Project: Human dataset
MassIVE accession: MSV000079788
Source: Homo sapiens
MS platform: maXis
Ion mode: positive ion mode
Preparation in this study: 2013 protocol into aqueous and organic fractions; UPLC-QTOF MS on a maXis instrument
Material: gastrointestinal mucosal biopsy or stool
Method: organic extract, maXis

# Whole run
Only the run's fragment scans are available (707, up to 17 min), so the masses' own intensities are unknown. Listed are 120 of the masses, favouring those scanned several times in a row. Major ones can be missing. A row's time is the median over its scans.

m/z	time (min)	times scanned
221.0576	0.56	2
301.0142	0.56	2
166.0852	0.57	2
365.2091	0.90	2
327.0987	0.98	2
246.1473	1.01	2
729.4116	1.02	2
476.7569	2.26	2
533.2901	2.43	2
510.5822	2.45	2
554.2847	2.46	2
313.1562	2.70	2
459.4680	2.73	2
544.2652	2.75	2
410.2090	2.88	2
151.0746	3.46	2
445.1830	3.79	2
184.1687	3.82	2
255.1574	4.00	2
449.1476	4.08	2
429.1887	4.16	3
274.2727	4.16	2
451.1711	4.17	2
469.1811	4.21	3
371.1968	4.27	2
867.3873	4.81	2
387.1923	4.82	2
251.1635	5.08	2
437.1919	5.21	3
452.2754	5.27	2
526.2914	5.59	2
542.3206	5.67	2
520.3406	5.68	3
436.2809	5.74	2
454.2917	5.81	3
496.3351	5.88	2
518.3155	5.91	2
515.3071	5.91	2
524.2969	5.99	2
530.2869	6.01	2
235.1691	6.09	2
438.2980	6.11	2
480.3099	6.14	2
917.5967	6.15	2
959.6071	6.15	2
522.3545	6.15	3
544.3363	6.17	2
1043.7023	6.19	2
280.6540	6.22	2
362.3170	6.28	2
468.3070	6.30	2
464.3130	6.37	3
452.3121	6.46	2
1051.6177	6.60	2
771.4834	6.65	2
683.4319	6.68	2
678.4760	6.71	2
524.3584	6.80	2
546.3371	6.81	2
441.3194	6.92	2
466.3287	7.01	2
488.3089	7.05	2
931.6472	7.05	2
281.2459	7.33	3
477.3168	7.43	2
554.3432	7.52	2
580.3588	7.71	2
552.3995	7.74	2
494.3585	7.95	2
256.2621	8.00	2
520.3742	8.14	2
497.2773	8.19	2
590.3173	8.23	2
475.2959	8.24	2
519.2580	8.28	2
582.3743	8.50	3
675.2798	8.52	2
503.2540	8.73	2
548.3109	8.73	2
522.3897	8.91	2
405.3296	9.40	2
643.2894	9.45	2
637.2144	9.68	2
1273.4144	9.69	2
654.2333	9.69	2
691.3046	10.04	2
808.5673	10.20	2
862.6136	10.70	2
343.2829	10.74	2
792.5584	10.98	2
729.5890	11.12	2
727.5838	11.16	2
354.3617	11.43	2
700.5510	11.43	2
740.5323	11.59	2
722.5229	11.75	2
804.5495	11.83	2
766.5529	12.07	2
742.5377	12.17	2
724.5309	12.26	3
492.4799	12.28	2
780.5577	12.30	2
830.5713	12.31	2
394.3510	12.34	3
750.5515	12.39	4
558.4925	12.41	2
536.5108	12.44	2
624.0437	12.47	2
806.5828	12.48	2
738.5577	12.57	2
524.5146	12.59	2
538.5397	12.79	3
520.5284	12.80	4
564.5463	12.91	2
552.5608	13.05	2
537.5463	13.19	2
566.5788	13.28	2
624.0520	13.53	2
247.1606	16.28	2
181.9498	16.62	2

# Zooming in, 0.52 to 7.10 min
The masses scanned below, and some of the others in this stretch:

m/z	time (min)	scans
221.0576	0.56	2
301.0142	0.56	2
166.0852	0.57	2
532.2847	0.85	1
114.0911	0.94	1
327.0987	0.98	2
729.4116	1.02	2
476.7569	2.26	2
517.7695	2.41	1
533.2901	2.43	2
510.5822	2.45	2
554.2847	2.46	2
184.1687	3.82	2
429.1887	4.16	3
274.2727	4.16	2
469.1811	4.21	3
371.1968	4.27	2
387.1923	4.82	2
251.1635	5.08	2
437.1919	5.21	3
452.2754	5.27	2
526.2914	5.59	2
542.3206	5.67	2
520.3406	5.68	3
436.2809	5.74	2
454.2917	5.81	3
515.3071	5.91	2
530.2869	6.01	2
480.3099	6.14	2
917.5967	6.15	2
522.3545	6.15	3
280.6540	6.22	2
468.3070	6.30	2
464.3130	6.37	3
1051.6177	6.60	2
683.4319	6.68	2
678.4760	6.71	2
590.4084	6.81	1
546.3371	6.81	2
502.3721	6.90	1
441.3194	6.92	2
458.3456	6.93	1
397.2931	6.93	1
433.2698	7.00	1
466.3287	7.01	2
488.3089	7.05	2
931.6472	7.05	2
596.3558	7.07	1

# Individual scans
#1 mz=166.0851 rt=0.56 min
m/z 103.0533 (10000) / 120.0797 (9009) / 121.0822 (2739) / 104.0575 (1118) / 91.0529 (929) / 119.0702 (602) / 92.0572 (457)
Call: Ion formula probably C9H12NO2+. This scan alone may not settle the call. Estimated probability 0.73.
Peaks: m/z 120.0797 C8H10N+ (loss of CH2O2); m/z 103.0533 C8H7+ (loss of CH5NO2); m/z 91.0529 C7H7+ (loss of C2H5NO2)

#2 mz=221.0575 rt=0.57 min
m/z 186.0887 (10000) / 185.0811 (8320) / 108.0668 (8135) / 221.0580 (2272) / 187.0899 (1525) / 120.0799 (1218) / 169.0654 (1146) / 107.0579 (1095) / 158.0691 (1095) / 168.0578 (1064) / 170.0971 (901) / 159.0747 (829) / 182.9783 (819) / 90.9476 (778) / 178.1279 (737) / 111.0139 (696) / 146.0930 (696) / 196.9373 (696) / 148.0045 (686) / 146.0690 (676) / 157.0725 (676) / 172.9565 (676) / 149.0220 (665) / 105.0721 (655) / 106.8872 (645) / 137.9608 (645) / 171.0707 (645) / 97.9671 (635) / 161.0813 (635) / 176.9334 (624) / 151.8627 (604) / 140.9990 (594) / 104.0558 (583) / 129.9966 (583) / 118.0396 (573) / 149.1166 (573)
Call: Ion C10H10ClN4+, likely [M+H]+ of C10H9ClN4; structure open. This scan alone may not settle the call. Estimated probability 0.76.
Peaks: m/z 221.0580 C10H10ClN4+ precursor; m/z 185.0811 C10H9N4+ (loss of HCl); m/z 161.0813 C8H9N4+ (loss of C2HCl); m/z 158.0691 C9H8N3+ (loss of CH2ClN); m/z 146.0690 C8H8N3+ (loss of C2H2ClN); m/z 120.0799 C8H10N+ (loss of C2ClN3); m/z 118.0396 C6H4N3+ (loss of C4H6ClN)

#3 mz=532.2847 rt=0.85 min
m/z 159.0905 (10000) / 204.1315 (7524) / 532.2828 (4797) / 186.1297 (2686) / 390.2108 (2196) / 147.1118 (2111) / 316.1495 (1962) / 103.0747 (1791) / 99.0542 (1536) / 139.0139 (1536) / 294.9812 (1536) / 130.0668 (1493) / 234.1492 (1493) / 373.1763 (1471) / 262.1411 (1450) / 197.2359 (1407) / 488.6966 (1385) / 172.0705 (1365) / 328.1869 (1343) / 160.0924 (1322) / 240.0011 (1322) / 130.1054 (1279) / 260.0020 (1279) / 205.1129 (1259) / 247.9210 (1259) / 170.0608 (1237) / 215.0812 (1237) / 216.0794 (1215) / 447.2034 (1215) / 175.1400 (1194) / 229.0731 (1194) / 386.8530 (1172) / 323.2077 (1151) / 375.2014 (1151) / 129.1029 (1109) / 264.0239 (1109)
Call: Ion formula probably C25H38N7O6+. This scan alone may not settle the call. Estimated probability 0.73.
Peaks: m/z 532.2828 C25H38N7O6+ precursor; m/z 234.1492 C14H20NO2+; m/z 229.0731 C16H9N2+; m/z 216.0794 C16H10N+; m/z 215.0812 C12H11N2O2+; m/z 172.0705 C6H10N3O3+; m/z 159.0905 C10H11N2+; m/z 147.1118 C6H15N2O2+; m/z 139.0139 C5H3N2O3+; m/z 129.1029 C6H13N2O+; m/z 103.0747 C5H11O2+; m/z 99.0542 C4H7N2O+
Possible structures for C25H37N7O6 [M+H]+ (probability): CC(N)C(=O)NC(C)C(=O)NC(Cc1c[nH]c2ccccc12)C(=O)NCC(=O)NC(CCCCN)C(=O)O (0.43); something else (0.57)

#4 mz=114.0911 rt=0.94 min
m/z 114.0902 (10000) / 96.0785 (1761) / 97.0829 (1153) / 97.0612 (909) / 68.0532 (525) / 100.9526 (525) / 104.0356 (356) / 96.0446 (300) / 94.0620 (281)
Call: Ion formula probably C6H12NO+. This scan alone may not settle the call.

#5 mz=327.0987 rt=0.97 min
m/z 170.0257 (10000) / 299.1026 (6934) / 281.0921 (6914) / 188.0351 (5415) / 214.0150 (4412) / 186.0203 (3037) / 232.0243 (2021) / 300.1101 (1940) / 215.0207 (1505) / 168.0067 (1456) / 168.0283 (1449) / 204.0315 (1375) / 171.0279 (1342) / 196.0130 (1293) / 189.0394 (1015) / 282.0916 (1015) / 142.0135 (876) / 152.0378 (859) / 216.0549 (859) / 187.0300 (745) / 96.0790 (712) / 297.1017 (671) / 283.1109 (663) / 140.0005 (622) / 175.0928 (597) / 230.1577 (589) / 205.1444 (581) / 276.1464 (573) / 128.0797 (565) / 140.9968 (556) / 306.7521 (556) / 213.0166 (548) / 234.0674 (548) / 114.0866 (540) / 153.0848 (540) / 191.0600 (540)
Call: Neutral losses: CO to 299.1026, CH2O2 to 281.0921. Formula candidates: C14H19N2O5S+, score 0.24. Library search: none.

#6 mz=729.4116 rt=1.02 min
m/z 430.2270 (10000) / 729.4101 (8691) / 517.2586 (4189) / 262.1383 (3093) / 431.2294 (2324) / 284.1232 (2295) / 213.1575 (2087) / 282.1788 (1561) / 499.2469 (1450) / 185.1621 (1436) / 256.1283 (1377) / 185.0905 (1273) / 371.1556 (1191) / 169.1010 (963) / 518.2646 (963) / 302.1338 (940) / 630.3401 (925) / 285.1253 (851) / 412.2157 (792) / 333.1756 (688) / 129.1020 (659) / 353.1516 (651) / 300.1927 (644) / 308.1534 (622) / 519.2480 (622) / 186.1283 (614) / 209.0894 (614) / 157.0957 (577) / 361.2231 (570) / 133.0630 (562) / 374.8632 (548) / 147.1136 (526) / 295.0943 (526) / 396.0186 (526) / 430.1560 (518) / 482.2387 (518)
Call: Ion C32H57N8O11+, likely [M+H]+ of C32H56N8O11; structure open. Estimated probability 0.76.
Peaks: m/z 729.4101 C32H57N8O11+ precursor; m/z 630.3401 C27H48N7O10+ (loss of C5H9NO); m/z 430.1560 C16H24N5O9+; m/z 308.1534 C10H22N5O6+; m/z 282.1788 C14H24N3O3+; m/z 186.1283 C13H16N+; m/z 185.0905 C8H13N2O3+; m/z 169.1010 C13H13+; m/z 157.0957 C7H13N2O2+; m/z 133.0630 C9H9O+; m/z 129.1020 C6H13N2O+

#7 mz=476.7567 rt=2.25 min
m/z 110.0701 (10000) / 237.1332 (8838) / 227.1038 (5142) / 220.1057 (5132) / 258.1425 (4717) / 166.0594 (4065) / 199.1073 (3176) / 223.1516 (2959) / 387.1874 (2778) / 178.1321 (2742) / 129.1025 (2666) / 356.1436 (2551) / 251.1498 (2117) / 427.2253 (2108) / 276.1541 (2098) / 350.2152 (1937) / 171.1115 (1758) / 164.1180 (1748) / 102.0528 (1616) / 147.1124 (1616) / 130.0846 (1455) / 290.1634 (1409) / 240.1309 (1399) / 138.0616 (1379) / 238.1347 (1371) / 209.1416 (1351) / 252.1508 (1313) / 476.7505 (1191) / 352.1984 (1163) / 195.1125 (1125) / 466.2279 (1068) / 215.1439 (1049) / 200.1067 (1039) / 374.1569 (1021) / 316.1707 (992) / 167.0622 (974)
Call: Fragments with one fitting formula: 129.1025 C6H13N2O+, 102.0528 C4H8NO2+. No formula scored well. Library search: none.

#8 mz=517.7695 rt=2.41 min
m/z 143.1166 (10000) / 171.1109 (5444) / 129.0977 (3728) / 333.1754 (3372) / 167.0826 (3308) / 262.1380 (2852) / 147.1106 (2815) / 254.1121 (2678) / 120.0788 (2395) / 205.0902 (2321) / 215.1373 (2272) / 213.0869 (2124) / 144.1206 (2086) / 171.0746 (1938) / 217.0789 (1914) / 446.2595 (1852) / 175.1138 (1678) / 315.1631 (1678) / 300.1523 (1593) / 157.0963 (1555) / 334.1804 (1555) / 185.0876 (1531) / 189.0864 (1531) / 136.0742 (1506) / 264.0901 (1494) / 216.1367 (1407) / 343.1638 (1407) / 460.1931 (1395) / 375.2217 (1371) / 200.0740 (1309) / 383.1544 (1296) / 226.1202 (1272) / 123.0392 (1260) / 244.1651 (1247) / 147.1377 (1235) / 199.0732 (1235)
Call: Fragments with one fitting formula: 147.1377 C8H19O2+, 147.1106 C6H15N2O2+. No formula scored well. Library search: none.

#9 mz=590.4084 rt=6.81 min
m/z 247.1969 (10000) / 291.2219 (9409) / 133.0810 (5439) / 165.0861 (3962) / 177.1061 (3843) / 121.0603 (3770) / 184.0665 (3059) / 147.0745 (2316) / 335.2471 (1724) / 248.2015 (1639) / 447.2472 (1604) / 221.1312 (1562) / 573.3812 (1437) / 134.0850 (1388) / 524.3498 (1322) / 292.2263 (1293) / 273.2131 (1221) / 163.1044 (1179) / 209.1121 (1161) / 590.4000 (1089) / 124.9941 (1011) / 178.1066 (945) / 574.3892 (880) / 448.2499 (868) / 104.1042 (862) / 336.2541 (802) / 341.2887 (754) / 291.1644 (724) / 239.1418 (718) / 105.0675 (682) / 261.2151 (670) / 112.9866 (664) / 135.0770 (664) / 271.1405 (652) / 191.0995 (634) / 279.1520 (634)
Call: Neutral losses: NH3 to 573.3812. Fragments with one fitting formula: 147.0745 C5H11N2O3+. No formula scored well. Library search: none.

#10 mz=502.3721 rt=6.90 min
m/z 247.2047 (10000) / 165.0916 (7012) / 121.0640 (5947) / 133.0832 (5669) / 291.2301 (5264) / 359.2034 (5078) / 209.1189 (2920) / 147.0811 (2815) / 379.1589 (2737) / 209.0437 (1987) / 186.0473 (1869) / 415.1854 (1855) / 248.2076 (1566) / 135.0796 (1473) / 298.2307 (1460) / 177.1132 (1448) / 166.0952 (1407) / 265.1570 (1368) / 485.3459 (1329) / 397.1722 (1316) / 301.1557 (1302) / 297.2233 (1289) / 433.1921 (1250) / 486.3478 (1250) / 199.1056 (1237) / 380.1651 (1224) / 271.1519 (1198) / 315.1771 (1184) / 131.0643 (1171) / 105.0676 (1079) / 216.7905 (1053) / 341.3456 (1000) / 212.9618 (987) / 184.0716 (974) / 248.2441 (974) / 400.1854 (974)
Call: Ion formula probably C27H52NO7+. Estimated probability 0.69. Class: Phenol ethers.
Peaks: m/z 485.3459 C27H49O7+ (loss of NH3); m/z 359.2034 C18H31O7+ (loss of C9H21N); m/z 315.1771 C16H27O6+ (loss of C11H25NO); m/z 271.1519 C14H23O5+; m/z 265.1570 C19H21O+; m/z 247.2047 C17H27O+; m/z 209.0437 C10H9O5+; m/z 165.0916 C10H13O2+; m/z 147.0811 C10H11O+; m/z 135.0796 C9H11O+; m/z 121.0640 C8H9O+

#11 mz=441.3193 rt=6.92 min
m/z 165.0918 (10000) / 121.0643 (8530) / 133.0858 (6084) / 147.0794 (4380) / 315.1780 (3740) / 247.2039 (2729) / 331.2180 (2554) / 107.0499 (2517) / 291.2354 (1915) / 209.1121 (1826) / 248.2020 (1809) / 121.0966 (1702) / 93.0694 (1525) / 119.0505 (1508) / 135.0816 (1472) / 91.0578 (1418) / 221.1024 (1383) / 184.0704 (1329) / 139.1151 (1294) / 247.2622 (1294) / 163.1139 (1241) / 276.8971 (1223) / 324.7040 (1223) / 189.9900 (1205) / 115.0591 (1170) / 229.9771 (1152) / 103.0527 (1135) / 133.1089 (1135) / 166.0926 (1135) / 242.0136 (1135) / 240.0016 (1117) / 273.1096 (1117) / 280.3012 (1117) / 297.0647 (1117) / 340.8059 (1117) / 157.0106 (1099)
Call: Ion formula probably C25H45O6+.

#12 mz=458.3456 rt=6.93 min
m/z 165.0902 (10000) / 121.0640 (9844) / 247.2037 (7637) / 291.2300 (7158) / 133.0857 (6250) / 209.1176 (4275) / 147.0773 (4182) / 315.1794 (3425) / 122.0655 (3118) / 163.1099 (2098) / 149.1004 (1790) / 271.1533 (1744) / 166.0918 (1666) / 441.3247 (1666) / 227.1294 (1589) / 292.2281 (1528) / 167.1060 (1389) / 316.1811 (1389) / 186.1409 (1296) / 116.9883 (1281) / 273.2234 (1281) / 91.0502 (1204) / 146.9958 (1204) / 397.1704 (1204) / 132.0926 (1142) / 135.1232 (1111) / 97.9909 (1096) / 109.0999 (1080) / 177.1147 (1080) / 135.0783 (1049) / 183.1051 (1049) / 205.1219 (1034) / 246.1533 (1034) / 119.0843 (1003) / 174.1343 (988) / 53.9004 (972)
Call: Ion C25H48NO6+, likely [M+NH4]+ of C25H44O6; structure open. This scan alone may not settle the call. Estimated probability 0.71.
Peaks: m/z 315.1794 C16H27O6+ (loss of C9H21N); m/z 271.1533 C14H23O5+ (loss of C11H25NO); m/z 247.2037 C17H27O+; m/z 209.1176 C12H17O3+; m/z 205.1219 C13H17O2+; m/z 167.1060 C10H15O2+; m/z 165.0902 C10H13O2+; m/z 163.1099 C11H15O+; m/z 135.0783 C9H11O+; m/z 121.0640 C8H9O+; m/z 119.0843 C9H11+; m/z 109.0999 C8H13+
Possible structures for C25H44O6 [M+NH4]+ (probability): CCCCCCCCCc1ccc(OCCOCCOCCOCCOCCO)cc1 (0.25); CCCCCCCCCc1ccccc1OCCOCCOCCOCCOCCO (0.03); CCCCCCCCCOCCOCCOCCOCCOCCOc1ccccc1 (0.03); something else (0.69)

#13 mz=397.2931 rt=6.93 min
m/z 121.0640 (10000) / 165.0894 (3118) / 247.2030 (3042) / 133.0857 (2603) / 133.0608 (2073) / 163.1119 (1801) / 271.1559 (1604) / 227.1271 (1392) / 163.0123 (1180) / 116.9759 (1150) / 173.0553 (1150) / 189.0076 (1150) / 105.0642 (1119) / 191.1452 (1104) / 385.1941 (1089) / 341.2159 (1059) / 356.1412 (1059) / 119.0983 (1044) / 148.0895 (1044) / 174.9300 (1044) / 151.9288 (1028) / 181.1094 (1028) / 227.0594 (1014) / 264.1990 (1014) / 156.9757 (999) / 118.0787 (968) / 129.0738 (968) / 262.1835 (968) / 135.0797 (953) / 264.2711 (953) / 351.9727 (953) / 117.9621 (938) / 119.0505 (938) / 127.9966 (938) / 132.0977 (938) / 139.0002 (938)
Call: Ion formula probably C23H41O5+. Estimated probability 0.79.
Peaks: m/z 247.2030 C17H27O+ (loss of C6H14O4); m/z 227.1271 C12H19O4+ (loss of C11H22O); m/z 165.0894 C10H13O2+; m/z 163.1119 C11H15O+; m/z 135.0797 C9H11O+; m/z 121.0640 C8H9O+
Possible structures for C23H40O5 [M+H]+ (probability): nonoxynol 4, CCCCCCCCCc1ccc(OCCOCCOCCOCCO)cc1 (0.15); CC(C)CCCCCCc1ccc(OCCOCCOCCOCCO)cc1 (0.15); CCCCCCC(C)(C)c1ccc(OCCOCCOCCOCCO)cc1 (0.05); CCC(C)CCC(CC)c1ccc(OCCOCCOCCOCCO)cc1 (0.04); something else (0.61)

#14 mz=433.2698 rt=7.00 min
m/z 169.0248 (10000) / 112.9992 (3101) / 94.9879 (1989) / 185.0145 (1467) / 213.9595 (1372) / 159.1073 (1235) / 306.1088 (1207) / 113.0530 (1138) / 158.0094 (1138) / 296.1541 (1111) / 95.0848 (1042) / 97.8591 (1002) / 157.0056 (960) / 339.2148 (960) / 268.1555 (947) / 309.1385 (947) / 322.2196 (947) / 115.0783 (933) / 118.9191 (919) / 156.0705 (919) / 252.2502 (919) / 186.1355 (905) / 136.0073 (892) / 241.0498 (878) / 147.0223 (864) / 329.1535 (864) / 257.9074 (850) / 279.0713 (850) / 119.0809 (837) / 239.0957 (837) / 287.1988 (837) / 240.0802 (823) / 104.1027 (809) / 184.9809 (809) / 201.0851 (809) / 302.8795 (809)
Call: Ion formula probably C22H42O6P+. This scan alone may not settle the call. Estimated probability 0.78.
Peaks: m/z 287.1988 C19H27O2+; m/z 169.0248 C4H10O5P+; m/z 112.9992 CH6O4P+; m/z 95.0848 C7H11+; m/z 94.9879 CH4O3P+
Possible structures for C22H41O6P [M+H]+ (probability): CCCCCCCCC=CCCCCCCCC(=O)OCC1COP(=O)(OC)O1 (0.15); something else (0.85)

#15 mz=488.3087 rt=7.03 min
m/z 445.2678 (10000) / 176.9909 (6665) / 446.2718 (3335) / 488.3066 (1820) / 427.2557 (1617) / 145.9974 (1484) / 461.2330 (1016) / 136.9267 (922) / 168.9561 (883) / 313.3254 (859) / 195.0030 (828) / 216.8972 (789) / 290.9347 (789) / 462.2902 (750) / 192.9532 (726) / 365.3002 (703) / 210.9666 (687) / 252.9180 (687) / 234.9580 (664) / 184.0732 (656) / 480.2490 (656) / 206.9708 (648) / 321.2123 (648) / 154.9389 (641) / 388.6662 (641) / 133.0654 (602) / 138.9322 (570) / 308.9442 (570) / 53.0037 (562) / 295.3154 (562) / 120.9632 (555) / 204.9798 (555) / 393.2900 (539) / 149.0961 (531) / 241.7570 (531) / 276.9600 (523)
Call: A weak lead: LPE O-18:1, C23H48NO6P, [M+Na]+. Estimated probability 0.59.
Peaks: m/z 488.3066 C23H48NNaO6P+ precursor; m/z 462.2902 C21H46NNaO6P+ (loss of C2H2); m/z 445.2678 C21H43NaO6P+ (loss of C2H5N); m/z 427.2557 C21H41NaO5P+ (loss of C2H7NO); m/z 365.3002 C21H42NaO3+ (loss of C2H6NO3P); m/z 176.9909 C3H7NaO5P+; m/z 149.0961 C10H13O+; m/z 145.9974 C2H6NNaO3P+; m/z 133.0654 C9H9O+

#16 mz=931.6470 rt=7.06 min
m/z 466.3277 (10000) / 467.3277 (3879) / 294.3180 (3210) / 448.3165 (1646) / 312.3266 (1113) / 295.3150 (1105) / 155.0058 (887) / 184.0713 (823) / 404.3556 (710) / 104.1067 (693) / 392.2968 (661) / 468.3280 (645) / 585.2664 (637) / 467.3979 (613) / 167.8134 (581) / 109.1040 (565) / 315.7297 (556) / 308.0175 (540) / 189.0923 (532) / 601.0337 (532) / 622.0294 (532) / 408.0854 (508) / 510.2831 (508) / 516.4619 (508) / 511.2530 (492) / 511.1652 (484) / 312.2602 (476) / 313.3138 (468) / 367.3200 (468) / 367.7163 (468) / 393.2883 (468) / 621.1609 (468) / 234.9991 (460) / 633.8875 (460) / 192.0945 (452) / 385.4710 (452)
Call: Appears at about the same time as scan 15, and the two masses fit one molecule, C23H48NO6P, as [M+Na]+ there and [2M+H]+ here. That would make the ion C46H97N2O12P2+.
Peaks: m/z 516.4619 C30H62NO5+; m/z 468.3280 C26H46NO6+; m/z 392.2968 C20H42NO6+; m/z 312.3266 C20H42NO+; m/z 104.1067 C5H14NO+

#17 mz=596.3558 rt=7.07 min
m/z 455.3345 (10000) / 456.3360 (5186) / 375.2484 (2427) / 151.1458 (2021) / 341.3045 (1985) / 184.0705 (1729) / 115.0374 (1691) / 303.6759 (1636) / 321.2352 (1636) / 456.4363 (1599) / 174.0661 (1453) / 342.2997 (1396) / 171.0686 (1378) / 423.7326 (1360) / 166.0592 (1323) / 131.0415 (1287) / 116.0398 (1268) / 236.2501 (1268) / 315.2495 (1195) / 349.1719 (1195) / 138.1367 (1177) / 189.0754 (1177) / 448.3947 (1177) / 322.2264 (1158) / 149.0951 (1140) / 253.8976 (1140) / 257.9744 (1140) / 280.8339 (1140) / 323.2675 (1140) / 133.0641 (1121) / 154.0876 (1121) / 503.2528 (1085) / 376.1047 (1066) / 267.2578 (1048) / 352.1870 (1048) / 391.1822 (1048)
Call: The ion is C28H55NO10P+. Estimated probability 0.96. Class: Glycerophospholipids. This scan alone may not settle the call.
Peaks: m/z 455.3345 C26H47O6+ (loss of C2H8NO4P); m/z 448.3947 C25H54NO5+ (loss of C3HO5P); m/z 352.1870 C15H31NO6P+; m/z 342.2997 C20H40NO3+; m/z 341.3045 C21H41O3+; m/z 323.2675 C17H40O3P+; m/z 315.2495 C18H35O4+; m/z 189.0754 C8H13O5+; m/z 151.1458 C11H19+; m/z 149.0951 C10H13O+; m/z 133.0641 C9H9O+; m/z 115.0374 C5H7O3+

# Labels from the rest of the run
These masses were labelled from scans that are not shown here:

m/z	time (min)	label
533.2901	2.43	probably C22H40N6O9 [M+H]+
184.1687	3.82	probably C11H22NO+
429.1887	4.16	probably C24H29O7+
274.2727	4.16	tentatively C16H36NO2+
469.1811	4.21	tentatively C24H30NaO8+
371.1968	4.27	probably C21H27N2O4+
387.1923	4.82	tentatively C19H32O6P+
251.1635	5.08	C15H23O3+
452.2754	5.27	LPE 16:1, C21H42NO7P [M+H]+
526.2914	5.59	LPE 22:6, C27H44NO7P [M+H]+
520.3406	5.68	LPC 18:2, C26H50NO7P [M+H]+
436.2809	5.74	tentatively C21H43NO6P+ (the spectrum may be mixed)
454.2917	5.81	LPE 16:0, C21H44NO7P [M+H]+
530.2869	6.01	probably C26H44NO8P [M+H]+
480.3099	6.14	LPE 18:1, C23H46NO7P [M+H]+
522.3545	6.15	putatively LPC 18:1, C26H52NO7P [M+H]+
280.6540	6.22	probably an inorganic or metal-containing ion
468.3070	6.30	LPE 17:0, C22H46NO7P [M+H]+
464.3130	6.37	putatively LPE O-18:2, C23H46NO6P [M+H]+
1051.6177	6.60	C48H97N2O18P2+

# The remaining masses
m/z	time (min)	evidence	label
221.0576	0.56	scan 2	probably C10H9ClN4 [M+H]+
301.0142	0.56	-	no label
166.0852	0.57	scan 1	tentatively C9H12NO2+
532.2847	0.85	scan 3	tentatively C25H38N7O6+
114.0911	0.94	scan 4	tentatively C6H12NO+
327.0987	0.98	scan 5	no label
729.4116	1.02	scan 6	probably C32H56N8O11 [M+H]+
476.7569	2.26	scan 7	no label
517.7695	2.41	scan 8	no label
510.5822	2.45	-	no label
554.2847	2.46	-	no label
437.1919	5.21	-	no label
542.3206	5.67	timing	probably [M+Na]+ of the molecule that gives 520.3406 (LPC 18:2)
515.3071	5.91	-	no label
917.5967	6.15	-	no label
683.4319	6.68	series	likely an ethoxylated polymer, one of a series 44.026 Da apart in neutral mass
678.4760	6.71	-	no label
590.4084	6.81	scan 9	no label
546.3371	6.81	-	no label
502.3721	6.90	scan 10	tentatively C27H52NO7+
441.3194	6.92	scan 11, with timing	probably [M+H]+ of the molecule that gives 458.3456 (C25H44O6)
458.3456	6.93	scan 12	probably C25H44O6 [M+NH4]+
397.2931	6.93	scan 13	tentatively C23H41O5+
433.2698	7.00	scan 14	tentatively C22H42O6P+
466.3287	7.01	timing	probably [M+H]+ of the molecule that gives 488.3089 (tentatively LPE O-18:1)
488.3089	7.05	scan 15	tentatively LPE O-18:1, C23H48NO6P [M+Na]+
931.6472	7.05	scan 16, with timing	probably [2M+H]+ of the molecule that gives 488.3089 (tentatively LPE O-18:1)
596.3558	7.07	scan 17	probably C28H55NO10P+

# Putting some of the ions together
- At 5.68 min, 2 masses probably come from one molecule, LPC 18:2 (C26H50NO7P): 520.3406 [M+H]+ and 542.3206 [M+Na]+.
- At 6.93 min, 2 masses probably come from one molecule, C25H44O6: 458.3456 [M+NH4]+ and 441.3194 [M+H]+.
- At 7.05 min, 3 masses probably come from one molecule, tentatively LPE O-18:1 (C23H48NO6P): 488.3089 [M+Na]+, 466.3287 [M+H]+ and 931.6472 [2M+H]+.